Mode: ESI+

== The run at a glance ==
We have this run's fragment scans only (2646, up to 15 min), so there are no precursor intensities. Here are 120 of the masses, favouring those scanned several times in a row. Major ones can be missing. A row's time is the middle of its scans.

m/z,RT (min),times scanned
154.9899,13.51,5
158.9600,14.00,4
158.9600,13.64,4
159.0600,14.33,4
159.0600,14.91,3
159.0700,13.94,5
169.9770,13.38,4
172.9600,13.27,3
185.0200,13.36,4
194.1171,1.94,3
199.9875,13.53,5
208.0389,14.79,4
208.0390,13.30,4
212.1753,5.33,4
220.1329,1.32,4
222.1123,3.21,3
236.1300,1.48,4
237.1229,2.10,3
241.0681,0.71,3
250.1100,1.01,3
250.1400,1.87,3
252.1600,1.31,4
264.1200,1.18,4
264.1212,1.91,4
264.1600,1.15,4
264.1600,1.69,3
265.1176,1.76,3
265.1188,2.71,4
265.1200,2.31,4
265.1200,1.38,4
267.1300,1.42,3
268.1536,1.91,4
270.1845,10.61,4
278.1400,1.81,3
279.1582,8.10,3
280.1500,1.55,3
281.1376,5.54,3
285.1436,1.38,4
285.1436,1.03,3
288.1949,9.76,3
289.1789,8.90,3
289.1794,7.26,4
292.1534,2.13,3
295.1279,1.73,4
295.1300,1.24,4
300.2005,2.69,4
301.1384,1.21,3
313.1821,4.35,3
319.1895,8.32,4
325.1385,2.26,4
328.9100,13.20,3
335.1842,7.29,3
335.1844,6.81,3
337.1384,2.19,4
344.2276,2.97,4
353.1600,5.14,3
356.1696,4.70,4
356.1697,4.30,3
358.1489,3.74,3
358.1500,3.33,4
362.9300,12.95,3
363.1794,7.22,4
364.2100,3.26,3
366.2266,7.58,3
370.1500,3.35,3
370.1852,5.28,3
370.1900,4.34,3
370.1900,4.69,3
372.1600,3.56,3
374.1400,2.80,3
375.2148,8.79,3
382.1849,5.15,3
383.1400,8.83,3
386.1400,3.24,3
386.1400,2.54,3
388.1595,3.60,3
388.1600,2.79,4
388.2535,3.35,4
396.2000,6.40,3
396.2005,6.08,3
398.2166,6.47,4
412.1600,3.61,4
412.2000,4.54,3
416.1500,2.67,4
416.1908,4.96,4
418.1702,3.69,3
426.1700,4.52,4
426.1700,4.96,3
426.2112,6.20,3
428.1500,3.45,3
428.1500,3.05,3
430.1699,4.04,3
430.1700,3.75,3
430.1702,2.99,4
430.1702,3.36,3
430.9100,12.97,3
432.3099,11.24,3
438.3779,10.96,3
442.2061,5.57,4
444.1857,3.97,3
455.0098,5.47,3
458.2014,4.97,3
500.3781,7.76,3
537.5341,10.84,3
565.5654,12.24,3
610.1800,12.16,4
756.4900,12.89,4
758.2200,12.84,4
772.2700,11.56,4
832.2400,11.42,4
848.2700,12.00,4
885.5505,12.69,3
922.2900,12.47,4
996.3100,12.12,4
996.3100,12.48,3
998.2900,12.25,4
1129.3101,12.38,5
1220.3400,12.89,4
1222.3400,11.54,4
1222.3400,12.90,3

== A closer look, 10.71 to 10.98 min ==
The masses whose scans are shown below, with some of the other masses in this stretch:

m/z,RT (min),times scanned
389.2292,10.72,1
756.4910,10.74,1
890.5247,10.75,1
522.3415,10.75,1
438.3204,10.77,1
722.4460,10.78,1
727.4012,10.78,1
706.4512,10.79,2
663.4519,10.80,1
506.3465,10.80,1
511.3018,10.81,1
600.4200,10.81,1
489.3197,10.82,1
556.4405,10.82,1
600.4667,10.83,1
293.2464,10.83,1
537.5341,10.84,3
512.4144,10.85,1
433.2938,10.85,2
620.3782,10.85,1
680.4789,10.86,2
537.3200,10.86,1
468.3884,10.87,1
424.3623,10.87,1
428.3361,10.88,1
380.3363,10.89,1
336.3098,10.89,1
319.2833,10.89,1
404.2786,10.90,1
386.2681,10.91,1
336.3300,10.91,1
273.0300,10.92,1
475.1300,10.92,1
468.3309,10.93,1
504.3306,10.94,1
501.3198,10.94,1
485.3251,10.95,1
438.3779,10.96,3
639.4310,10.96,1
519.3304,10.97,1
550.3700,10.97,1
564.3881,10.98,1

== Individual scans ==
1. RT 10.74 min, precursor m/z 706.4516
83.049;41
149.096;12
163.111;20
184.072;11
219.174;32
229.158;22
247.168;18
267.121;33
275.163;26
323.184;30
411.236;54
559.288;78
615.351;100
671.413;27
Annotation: Tentative composition C39H64NO10+. (p = 0.64).
Peak formulas, by exact mass: m/z 671.413 C39H59O9+ (loss of H2O + NH3); m/z 411.236 C22H35O7+; m/z 323.184 C18H27O5+; m/z 275.163 C17H23O3+; m/z 267.121 C14H19O5+; m/z 247.168 C16H23O2+; m/z 229.158 C16H21O+; m/z 219.174 C15H23O+; m/z 163.111 C11H15O+; m/z 149.096 C10H13O+; m/z 83.049 C5H7O+

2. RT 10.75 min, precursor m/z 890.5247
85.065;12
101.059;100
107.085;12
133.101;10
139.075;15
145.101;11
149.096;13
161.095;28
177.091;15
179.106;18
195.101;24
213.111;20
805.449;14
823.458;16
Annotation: C48H76NO14+; most likely C48H72O14 as [M+NH4]+. No structure assigned. (p = 0.93).
Peak formulas, by exact mass: m/z 823.458 C47H67O12+; m/z 805.449 C47H65O11+; m/z 213.111 C11H17O4+; m/z 195.101 C11H15O3+; m/z 179.106 C11H15O2+; m/z 177.091 C11H13O2+; m/z 161.095 C11H13O+; m/z 149.096 C10H13O+; m/z 139.075 C8H11O2+; m/z 107.085 C8H11+; m/z 101.059 C5H9O2+; m/z 85.065 C5H9O+

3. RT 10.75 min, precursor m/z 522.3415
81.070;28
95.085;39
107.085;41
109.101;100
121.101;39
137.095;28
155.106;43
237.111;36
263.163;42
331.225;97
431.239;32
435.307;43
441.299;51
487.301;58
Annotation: C29H48NO7+; most likely C29H44O7 as [M+NH4]+. No structure assigned. (p = 0.93).
Peak formulas, by exact mass: m/z 441.299 C28H41O4+; m/z 331.225 C21H31O3+ (loss of C8H17NO4); m/z 263.163 C16H23O3+; m/z 237.111 C13H17O4+; m/z 155.106 C9H15O2+; m/z 137.095 C9H13O+; m/z 109.101 C8H13+; m/z 107.085 C8H11+; m/z 95.085 C7H11+; m/z 81.070 C6H9+

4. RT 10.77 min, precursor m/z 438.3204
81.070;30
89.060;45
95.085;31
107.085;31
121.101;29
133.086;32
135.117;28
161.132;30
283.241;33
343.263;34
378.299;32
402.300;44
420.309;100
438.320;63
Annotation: The ion is C25H44NO5+. (p = 0.97).
Peak formulas, by exact mass: m/z 438.320 C25H44NO5+ precursor; m/z 420.309 C25H42NO4+ (loss of H2O); m/z 402.300 C25H40NO3+ (loss of 2 H2O); m/z 378.299 C23H40NO3+ (loss of C2H4O2); m/z 343.263 C23H35O2+; m/z 161.132 C12H17+; m/z 135.117 C10H15+; m/z 107.085 C8H11+; m/z 95.085 C7H11+; m/z 81.070 C6H9+

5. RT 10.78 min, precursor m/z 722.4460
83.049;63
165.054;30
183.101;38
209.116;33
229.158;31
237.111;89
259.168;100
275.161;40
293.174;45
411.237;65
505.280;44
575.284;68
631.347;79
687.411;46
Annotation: Tentative composition C39H64NO11+. This scan alone may not settle the call. (p = 0.71).
Peak formulas, by exact mass: m/z 505.280 C28H41O8+; m/z 411.237 C22H35O7+; m/z 293.174 C17H25O4+; m/z 259.168 C17H23O2+; m/z 237.111 C13H17O4+; m/z 229.158 C16H21O+; m/z 209.116 C12H17O3+; m/z 183.101 C10H15O3+; m/z 165.054 C9H9O3+; m/z 83.049 C5H7O+

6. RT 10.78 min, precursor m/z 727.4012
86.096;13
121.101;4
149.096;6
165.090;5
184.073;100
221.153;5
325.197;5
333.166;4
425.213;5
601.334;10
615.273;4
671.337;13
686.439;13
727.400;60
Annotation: Neutral losses: C4H8 to 671.337. Low-mass fragments fit 149.096 C10H13O+, 86.096 C5H12N+.

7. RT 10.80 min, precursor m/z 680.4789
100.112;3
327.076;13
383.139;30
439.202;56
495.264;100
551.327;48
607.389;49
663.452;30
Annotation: [M+NH4]+ of C42H63O4P; best candidate, uncertain: Tris(2,4-di-tert-butylphenyl)phosphate, CC(C)(C)c1ccc(OP(=O)(Oc2ccc(C(C)(C)C)cc2C(C)(C)C)Oc2ccc(C(C)(C)C)cc2C(C)(C)C)c(C(C)(C)C)c1. (p = 0.53). Class: Organic phosphoric acids and derivatives.
Structure candidates for C42H63O4P [M+NH4]+, most likely first: 0.53 Tris(2,4-di-tert-butylphenyl)phosphate, CC(C)(C)c1ccc(OP(=O)(Oc2ccc(C(C)(C)C)cc2C(C)(C)C)Oc2ccc(C(C)(C)C)cc2C(C)(C)C)c(C(C)(C)C)c1; 0.47 none of these
Peak formulas, by exact mass: m/z 663.452 C42H64O4P+ (loss of NH3); m/z 607.389 C38H56O4P+ (loss of C4H11N); m/z 551.327 C34H48O4P+ (loss of C8H19N); m/z 495.264 C30H40O4P+ (loss of C12H27N); m/z 439.202 C26H32O4P+; m/z 383.139 C22H24O4P+; m/z 327.076 C18H16O4P+

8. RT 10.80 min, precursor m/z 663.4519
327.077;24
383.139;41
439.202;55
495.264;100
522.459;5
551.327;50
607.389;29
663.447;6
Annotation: Elutes with scan 7, and together they fit one molecule, C42H63O4P, as [M+NH4]+ there and [M+H]+ here. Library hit: Tris(2,4-di-tert-butylphenyl)phosphate; C42H63O4P; [M+H]+; CC(C)(C)c1ccc(OP(=O)(Oc2ccc(C(C)(C)C)cc2C(C)(C)C)Oc2ccc(C(C)(C)C)cc2C(C)(C)C)c(C(C)(C)C)c1. Compound class: Organic phosphoric acids and derivatives.
Peak formulas, by exact mass: m/z 663.447 C42H64O4P+ precursor; m/z 607.389 C38H56O4P+ (loss of C4H8); m/z 551.327 C34H48O4P+ (loss of C8H16); m/z 495.264 C30H40O4P+ (loss of C12H24); m/z 439.202 C26H32O4P+; m/z 383.139 C22H24O4P+

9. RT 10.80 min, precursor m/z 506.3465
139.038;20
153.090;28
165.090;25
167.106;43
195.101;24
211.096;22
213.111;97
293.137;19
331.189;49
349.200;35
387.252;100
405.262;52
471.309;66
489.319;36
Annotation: The ion is C29H48NO6+. (p = 1.00).
Peak formulas, by exact mass: m/z 489.319 C29H45O6+ (loss of NH3); m/z 471.309 C29H43O5+ (loss of H2O + NH3); m/z 405.262 C24H37O5+ (loss of C5H11NO); m/z 387.252 C24H35O4+ (loss of C5H13NO2); m/z 349.200 C20H29O5+ (loss of C9H19NO); m/z 331.189 C20H27O4+ (loss of C9H21NO2); m/z 293.137 C16H21O5+; m/z 213.111 C11H17O4+; m/z 211.096 C11H15O4+; m/z 195.101 C11H15O3+; m/z 167.106 C10H15O2+; m/z 165.090 C10H13O2+; m/z 153.090 C9H13O2+; m/z 139.038 C7H7O3+

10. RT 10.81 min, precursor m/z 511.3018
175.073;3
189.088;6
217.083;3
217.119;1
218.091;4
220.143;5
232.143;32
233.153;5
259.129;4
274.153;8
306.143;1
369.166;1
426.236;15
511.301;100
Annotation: The ion is C29H44NaO6+. This ion alone may not settle the call. (p = 0.98).
Peak formulas, by exact mass: m/z 511.301 C29H44NaO6+ precursor; m/z 426.236 C24H35NaO5+•; m/z 274.153 C15H23NaO3+•; m/z 259.129 C14H20NaO3+; m/z 233.153 C15H21O2+; m/z 218.091 C11H15NaO3+•; m/z 217.119 C12H18NaO2+; m/z 217.083 C11H14NaO3+; m/z 189.088 C10H14NaO2+; m/z 175.073 C9H12NaO2+

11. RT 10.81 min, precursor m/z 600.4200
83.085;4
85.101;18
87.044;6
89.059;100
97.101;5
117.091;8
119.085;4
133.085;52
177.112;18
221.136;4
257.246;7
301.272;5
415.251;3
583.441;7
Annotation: Tentative formulas, best first: C31H58N3O8+ 0.17. Low-mass fragments fit 117.091 C6H13O2+, 89.059 C4H9O2+, 87.044 C4H7O2+, 85.101 C6H13+.

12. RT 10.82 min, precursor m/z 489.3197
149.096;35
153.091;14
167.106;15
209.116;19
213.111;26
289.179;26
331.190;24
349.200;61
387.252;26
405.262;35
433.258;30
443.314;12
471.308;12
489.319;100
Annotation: The ion is C29H45O6+. (p = 1.00).
Peak formulas, by exact mass: m/z 489.319 C29H45O6+ precursor; m/z 471.308 C29H43O5+ (loss of H2O); m/z 443.314 C28H43O4+ (loss of CH2O2); m/z 433.258 C25H37O6+ (loss of C4H8); m/z 405.262 C24H37O5+ (loss of C5H8O); m/z 387.252 C24H35O4+ (loss of C5H10O2); m/z 349.200 C20H29O5+ (loss of C9H16O); m/z 331.190 C20H27O4+ (loss of C9H18O2); m/z 289.179 C18H25O3+; m/z 213.111 C11H17O4+; m/z 209.116 C12H17O3+; m/z 167.106 C10H15O2+; m/z 153.091 C9H13O2+; m/z 149.096 C10H13O+

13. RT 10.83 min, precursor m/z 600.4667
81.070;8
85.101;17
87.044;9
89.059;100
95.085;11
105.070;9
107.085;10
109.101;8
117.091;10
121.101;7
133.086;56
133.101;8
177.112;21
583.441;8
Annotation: [M+NH4]+ of C30H62O10: Polidocanol, CCCCCCCCCCCCOCCOCCOCCOCCOCCOCCOCCOCCOCCO, or an isomer much like it. (p = 0.91).
Structure candidates for C30H62O10 [M+NH4]+, most likely first: 0.27 Polidocanol, CCCCCCCCCCCCOCCOCCOCCOCCOCCOCCOCCOCCOCCO; 0.73 none of these
Peak formulas, by exact mass: m/z 583.441 C30H63O10+ (loss of NH3); m/z 177.112 C8H17O4+; m/z 117.091 C6H13O2+; m/z 109.101 C8H13+; m/z 107.085 C8H11+; m/z 105.070 C8H9+; m/z 95.085 C7H11+; m/z 89.059 C4H9O2+; m/z 87.044 C4H7O2+; m/z 85.101 C6H13+; m/z 81.070 C6H9+

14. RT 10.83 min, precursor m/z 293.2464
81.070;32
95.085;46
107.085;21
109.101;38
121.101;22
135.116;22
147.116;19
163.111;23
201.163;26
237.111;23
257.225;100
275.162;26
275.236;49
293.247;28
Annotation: C19H33O2+; most likely C19H32O2 as [M+H]+. No structure assigned. (p = 0.83).
Peak formulas, by exact mass: m/z 293.247 C19H33O2+ precursor; m/z 275.236 C19H31O+ (loss of H2O); m/z 257.225 C19H29+ (loss of 2 H2O); m/z 163.111 C11H15O+ (loss of C8H18O); m/z 147.116 C11H15+ (loss of C8H18O2); m/z 135.116 C10H15+ (loss of C9H18O2); m/z 109.101 C8H13+ (loss of C11H20O2); m/z 107.085 C8H11+ (loss of C11H22O2); m/z 95.085 C7H11+ (loss of C12H22O2); m/z 81.070 C6H9+

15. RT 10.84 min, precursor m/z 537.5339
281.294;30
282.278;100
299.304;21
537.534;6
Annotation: [M+H]+ of C34H68N2O2; probably N-[2-(hexadecanoylamino)ethyl]hexadecanamide, CCCCCCCCCCCCCCCC(=O)NCCNC(=O)CCCCCCCCCCCCCCC or a near isomer. (p = 0.73). Class: Fatty Acyls.
Peak formulas, by exact mass: m/z 537.534 C34H69N2O2+ precursor; m/z 299.304 C18H39N2O+; m/z 282.278 C18H36NO+; m/z 281.294 C18H37N2+

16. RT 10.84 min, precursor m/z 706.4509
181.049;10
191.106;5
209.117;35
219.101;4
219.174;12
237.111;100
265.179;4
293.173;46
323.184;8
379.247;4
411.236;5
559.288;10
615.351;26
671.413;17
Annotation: Tentative composition C39H64NO10+. (p = 0.61).
Peak formulas, by exact mass: m/z 671.413 C39H59O9+ (loss of H2O + NH3); m/z 411.236 C22H35O7+; m/z 323.184 C18H27O5+; m/z 293.173 C17H25O4+; m/z 237.111 C13H17O4+; m/z 219.174 C15H23O+; m/z 209.117 C12H17O3+; m/z 191.106 C12H15O2+; m/z 181.049 C9H9O4+

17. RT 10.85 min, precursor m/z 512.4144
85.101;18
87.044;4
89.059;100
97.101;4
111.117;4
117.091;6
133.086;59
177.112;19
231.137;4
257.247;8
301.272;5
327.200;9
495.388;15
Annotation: [M+NH4]+ of C26H54O8; probably Dodecylheptaglycol, CCCCCCCCCCCCOCCOCCOCCOCCOCCOCCOCCO or a near isomer. (p = 0.70). Class: Organooxygen compounds.
Peak formulas, by exact mass: m/z 495.388 C26H55O8+ (loss of NH3); m/z 327.200 C14H31O8+ (loss of C12H27N); m/z 257.247 C16H33O2+; m/z 231.137 C15H19O2+; m/z 177.112 C8H17O4+; m/z 117.091 C6H13O2+; m/z 89.059 C4H9O2+; m/z 87.044 C4H7O2+; m/z 85.101 C6H13+

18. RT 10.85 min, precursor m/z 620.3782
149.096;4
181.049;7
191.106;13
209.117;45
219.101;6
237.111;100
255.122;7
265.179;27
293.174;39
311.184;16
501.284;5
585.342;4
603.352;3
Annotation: Tentative composition C34H54NO9+. (p = 0.55).
Peak formulas, by exact mass: m/z 585.342 C34H49O8+ (loss of H2O + NH3); m/z 501.284 C29H41O7+ (loss of C5H13NO2); m/z 311.184 C17H27O5+; m/z 293.174 C17H25O4+; m/z 265.179 C16H25O3+; m/z 255.122 C13H19O5+; m/z 237.111 C13H17O4+; m/z 219.101 C13H15O3+; m/z 209.117 C12H17O3+; m/z 191.106 C12H15O2+; m/z 181.049 C9H9O4+

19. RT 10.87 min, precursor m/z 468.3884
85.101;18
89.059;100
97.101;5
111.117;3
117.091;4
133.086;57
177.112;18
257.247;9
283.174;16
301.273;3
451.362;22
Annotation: C24H54NO7+; most likely C24H50O7 as [M+NH4]+. No structure assigned. (p = 0.81). Class: Organooxygen compounds.
Structure candidates for C24H50O7 [M+NH4]+, most likely first: 0.38 Hexaethylene glycol monododecyl ether, CCCCCCCCCCCCOCCOCCOCCOCCOCCOCCO; 0.05 CCCCCCCCCCC(C)OCCOCCOCCOCCOCCOCCO (in silico); 0.57 none of these
Peak formulas, by exact mass: m/z 451.362 C24H51O7+ (loss of NH3); m/z 283.174 C12H27O7+ (loss of C12H27N); m/z 257.247 C16H33O2+; m/z 117.091 C6H13O2+; m/z 97.101 C7H13+; m/z 85.101 C6H13+

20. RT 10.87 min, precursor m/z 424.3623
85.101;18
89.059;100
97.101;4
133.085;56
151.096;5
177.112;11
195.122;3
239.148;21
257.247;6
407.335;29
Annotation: [M+NH4]+ of C22H46O6; probably Laureth-5, CCCCCCCCCCCCOCCOCCOCCOCCOCCO or a near isomer. (p = 0.82). Class: Organooxygen compounds.
Peak formulas, by exact mass: m/z 407.335 C22H47O6+ (loss of NH3); m/z 239.148 C10H23O6+ (loss of C12H27N); m/z 151.096 C6H15O4+; m/z 85.101 C6H13+

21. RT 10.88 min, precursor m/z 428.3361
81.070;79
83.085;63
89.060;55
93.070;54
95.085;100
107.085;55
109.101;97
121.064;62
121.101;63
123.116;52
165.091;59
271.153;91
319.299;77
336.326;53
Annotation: The ion is C24H46NO5+. (p = 0.99).
Peak formulas, by exact mass: m/z 336.326 C22H42NO+ (loss of C2H4O4); m/z 319.299 C22H39O+ (loss of C2H7NO4); m/z 271.153 C14H23O5+ (loss of C10H23N); m/z 165.091 C10H13O2+; m/z 123.116 C9H15+; m/z 121.064 C8H9O+; m/z 109.101 C8H13+; m/z 107.085 C8H11+; m/z 95.085 C7H11+; m/z 93.070 C7H9+; m/z 83.085 C6H11+; m/z 81.070 C6H9+

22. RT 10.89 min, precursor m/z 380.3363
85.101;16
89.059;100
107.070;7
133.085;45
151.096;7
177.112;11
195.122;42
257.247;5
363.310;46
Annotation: [M+NH4]+ of C20H42O5; probably 3,6,9,12-Tetraoxatetracosan-1-ol, CCCCCCCCCCCCOCCOCCOCCOCCO or a near isomer. (p = 0.83). Class: Organooxygen compounds.
Peak formulas, by exact mass: m/z 363.310 C20H43O5+ (loss of NH3); m/z 195.122 C8H19O5+ (loss of C12H27N); m/z 151.096 C6H15O4+; m/z 107.070 C4H11O3+; m/z 85.101 C6H13+

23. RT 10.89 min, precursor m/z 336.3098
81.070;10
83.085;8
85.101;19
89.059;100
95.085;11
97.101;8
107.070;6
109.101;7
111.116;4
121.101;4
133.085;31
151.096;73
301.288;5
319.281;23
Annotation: [M+NH4]+ of C18H38O4; probably Triethylene Glycol Monododecyl Ether, CCCCCCCCCCCCOCCOCCOCCO or a near isomer. (p = 0.70). Class: Organooxygen compounds.
Peak formulas, by exact mass: m/z 151.096 C6H15O4+ (loss of C12H27N); m/z 109.101 C8H13+; m/z 107.070 C4H11O3+; m/z 97.101 C7H13+; m/z 95.085 C7H11+; m/z 85.101 C6H13+; m/z 83.085 C6H11+; m/z 81.070 C6H9+

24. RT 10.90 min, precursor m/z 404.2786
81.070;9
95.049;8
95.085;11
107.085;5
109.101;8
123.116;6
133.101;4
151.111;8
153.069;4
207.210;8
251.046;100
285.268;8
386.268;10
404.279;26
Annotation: The ion is C24H38NO4+. This scan alone may not settle the call. Some main peaks are unassigned, so the spectrum may be mixed.

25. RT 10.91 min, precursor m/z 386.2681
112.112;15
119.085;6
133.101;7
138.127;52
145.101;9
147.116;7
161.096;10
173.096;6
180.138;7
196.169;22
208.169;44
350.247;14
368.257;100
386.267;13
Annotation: The ion is C24H36NO3+. (p = 1.00).
Peak formulas, by exact mass: m/z 386.267 C24H36NO3+ precursor; m/z 368.257 C24H34NO2+ (loss of H2O); m/z 350.247 C24H32NO+ (loss of 2 H2O); m/z 208.169 C13H22NO+ (loss of C11H14O2); m/z 196.169 C12H22NO+ (loss of C12H14O2); m/z 180.138 C11H18NO+; m/z 173.096 C12H13O+; m/z 161.096 C11H13O+; m/z 147.116 C11H15+; m/z 138.127 C9H16N+; m/z 119.085 C9H11+; m/z 112.112 C7H14N+

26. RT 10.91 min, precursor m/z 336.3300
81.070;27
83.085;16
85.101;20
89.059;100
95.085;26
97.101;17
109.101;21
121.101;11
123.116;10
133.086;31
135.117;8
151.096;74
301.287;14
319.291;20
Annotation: Low-mass fragments fit 135.117 C10H15+, 123.116 C9H15+, 109.101 C8H13+, 97.101 C7H13+, 95.085 C7H11+, 89.059 C4H9O2+, 85.101 C6H13+, 83.085 C6H11+, 81.070 C6H9+.

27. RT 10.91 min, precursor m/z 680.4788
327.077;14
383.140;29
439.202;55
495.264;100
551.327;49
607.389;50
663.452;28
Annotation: Elutes with scan 8, and together they fit one molecule, C42H63O4P, as [M+H]+ there and [M+NH4]+ here. [M+NH4]+ of C42H63O4P; best candidate, uncertain: Tris(2,4-di-tert-butylphenyl)phosphate, CC(C)(C)c1ccc(OP(=O)(Oc2ccc(C(C)(C)C)cc2C(C)(C)C)Oc2ccc(C(C)(C)C)cc2C(C)(C)C)c(C(C)(C)C)c1. (p = 0.53). Class: Organic phosphoric acids and derivatives.
Structure candidates for C42H63O4P [M+NH4]+, most likely first: 0.53 Tris(2,4-di-tert-butylphenyl)phosphate, CC(C)(C)c1ccc(OP(=O)(Oc2ccc(C(C)(C)C)cc2C(C)(C)C)Oc2ccc(C(C)(C)C)cc2C(C)(C)C)c(C(C)(C)C)c1; 0.47 none of these
Peak formulas, by exact mass: m/z 663.452 C42H64O4P+ (loss of NH3); m/z 607.389 C38H56O4P+ (loss of C4H11N); m/z 551.327 C34H48O4P+ (loss of C8H19N); m/z 495.264 C30H40O4P+ (loss of C12H27N); m/z 439.202 C26H32O4P+; m/z 383.140 C22H24O4P+; m/z 327.077 C18H16O4P+

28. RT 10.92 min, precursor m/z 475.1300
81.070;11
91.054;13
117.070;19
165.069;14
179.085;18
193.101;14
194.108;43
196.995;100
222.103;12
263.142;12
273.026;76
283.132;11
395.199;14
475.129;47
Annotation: Low-mass fragments fit 117.070 C9H9+, 91.054 C7H7+, 81.070 C6H9+.

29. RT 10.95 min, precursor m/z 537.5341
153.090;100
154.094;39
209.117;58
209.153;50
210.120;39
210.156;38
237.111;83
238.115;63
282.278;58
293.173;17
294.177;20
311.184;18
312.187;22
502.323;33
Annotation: Tentatively N-[2-(hexadecanoylamino)ethyl]hexadecanamide, CCCCCCCCCCCCCCCC(=O)NCCNC(=O)CCCCCCCCCCCCCCC or a related isomer (C34H68N2O2, [M+H]+). Some main peaks are unassigned, so the spectrum may be mixed.

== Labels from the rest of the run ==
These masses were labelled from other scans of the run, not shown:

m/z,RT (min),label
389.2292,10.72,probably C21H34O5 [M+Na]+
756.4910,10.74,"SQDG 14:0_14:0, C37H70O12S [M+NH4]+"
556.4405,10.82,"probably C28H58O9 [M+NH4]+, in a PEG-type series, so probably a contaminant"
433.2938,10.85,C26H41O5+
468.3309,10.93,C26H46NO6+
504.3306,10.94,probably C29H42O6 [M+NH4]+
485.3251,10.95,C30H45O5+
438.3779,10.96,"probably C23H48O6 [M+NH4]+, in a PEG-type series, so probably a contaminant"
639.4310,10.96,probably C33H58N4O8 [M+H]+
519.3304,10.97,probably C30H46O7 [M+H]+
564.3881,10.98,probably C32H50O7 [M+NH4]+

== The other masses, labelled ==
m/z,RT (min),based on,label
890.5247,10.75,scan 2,probably C48H72O14 [M+NH4]+
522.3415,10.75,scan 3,probably C29H44O7 [M+NH4]+
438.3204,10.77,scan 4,C25H44NO5+
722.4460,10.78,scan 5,tentatively C39H64NO11+
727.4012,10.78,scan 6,not assigned
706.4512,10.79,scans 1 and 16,tentatively C39H64NO10+
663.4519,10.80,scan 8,"putatively Tris(2,4-di-tert-butylphenyl)phosphate, C42H63O4P [M+H]+, usually a lab contaminant"
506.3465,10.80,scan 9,C29H48NO6+
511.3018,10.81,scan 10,probably C29H44NaO6+
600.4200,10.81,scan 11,not assigned
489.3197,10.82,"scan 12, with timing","C29H45O6+, though it may just be [M+K]+ of the molecule that gives 468.3884 (C24H50O7)"
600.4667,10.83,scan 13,"Polidocanol or an isomer, C30H62O10 [M+NH4]+, usually a lab contaminant"
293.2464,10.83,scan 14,probably C19H32O2 [M+H]+
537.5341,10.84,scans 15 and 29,"likely N-[2-(hexadecanoylamino)ethyl]hexadecanamide or an isomer, C34H68N2O2 [M+H]+, usually a lab contaminant"
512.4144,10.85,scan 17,"likely Dodecylheptaglycol or an isomer, C26H54O8 [M+NH4]+, usually a lab contaminant"
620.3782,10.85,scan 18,tentatively C34H54NO9+
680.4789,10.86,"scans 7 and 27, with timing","probably [M+NH4]+ of the molecule that gives 663.4519 (putatively Tris(2,4-di-tert-butylphenyl)phosphate), usually a lab contaminant"
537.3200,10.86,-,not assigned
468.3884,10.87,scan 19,"probably C24H50O7 [M+NH4]+, in a PEG-type series, so probably a contaminant"
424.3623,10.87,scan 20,"likely Laureth-5 or an isomer, C22H46O6 [M+NH4]+, usually a lab contaminant"
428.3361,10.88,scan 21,C24H46NO5+
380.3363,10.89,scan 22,"likely 3,6,9,12-Tetraoxatetracosan-1-ol or an isomer, C20H42O5 [M+NH4]+, usually a lab contaminant"
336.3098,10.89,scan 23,"likely Triethylene Glycol Monododecyl Ether or an isomer, C18H38O4 [M+NH4]+, usually a lab contaminant"
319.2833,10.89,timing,"probably [M+H]+ of the molecule that gives 336.3098 (likely Triethylene Glycol Monododecyl Ether or an isomer), usually a lab contaminant"
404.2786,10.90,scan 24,probably C24H38NO4+ (the spectrum may be mixed)
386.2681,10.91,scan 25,C24H36NO3+
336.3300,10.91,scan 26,not assigned
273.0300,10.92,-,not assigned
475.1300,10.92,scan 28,not assigned
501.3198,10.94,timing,probably [M+H-H2O]+ of the molecule that gives 519.3304 (C30H46O7)
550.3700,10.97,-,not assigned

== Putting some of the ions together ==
- At 10.80 min, 2 masses probably come from one molecule, putatively Tris(2,4-di-tert-butylphenyl)phosphate (C42H63O4P), usually a lab contaminant: 663.4519 [M+H]+ and 680.4789 [M+NH4]+.
- At 10.89 min, 2 masses probably come from one molecule, likely Triethylene Glycol Monododecyl Ether or an isomer (C18H38O4), usually a lab contaminant: 336.3098 [M+NH4]+ and 319.2833 [M+H]+.
- At 10.97 min, 2 masses probably come from one molecule, C30H46O7: 519.3304 [M+H]+ and 501.3198 [M+H-H2O]+.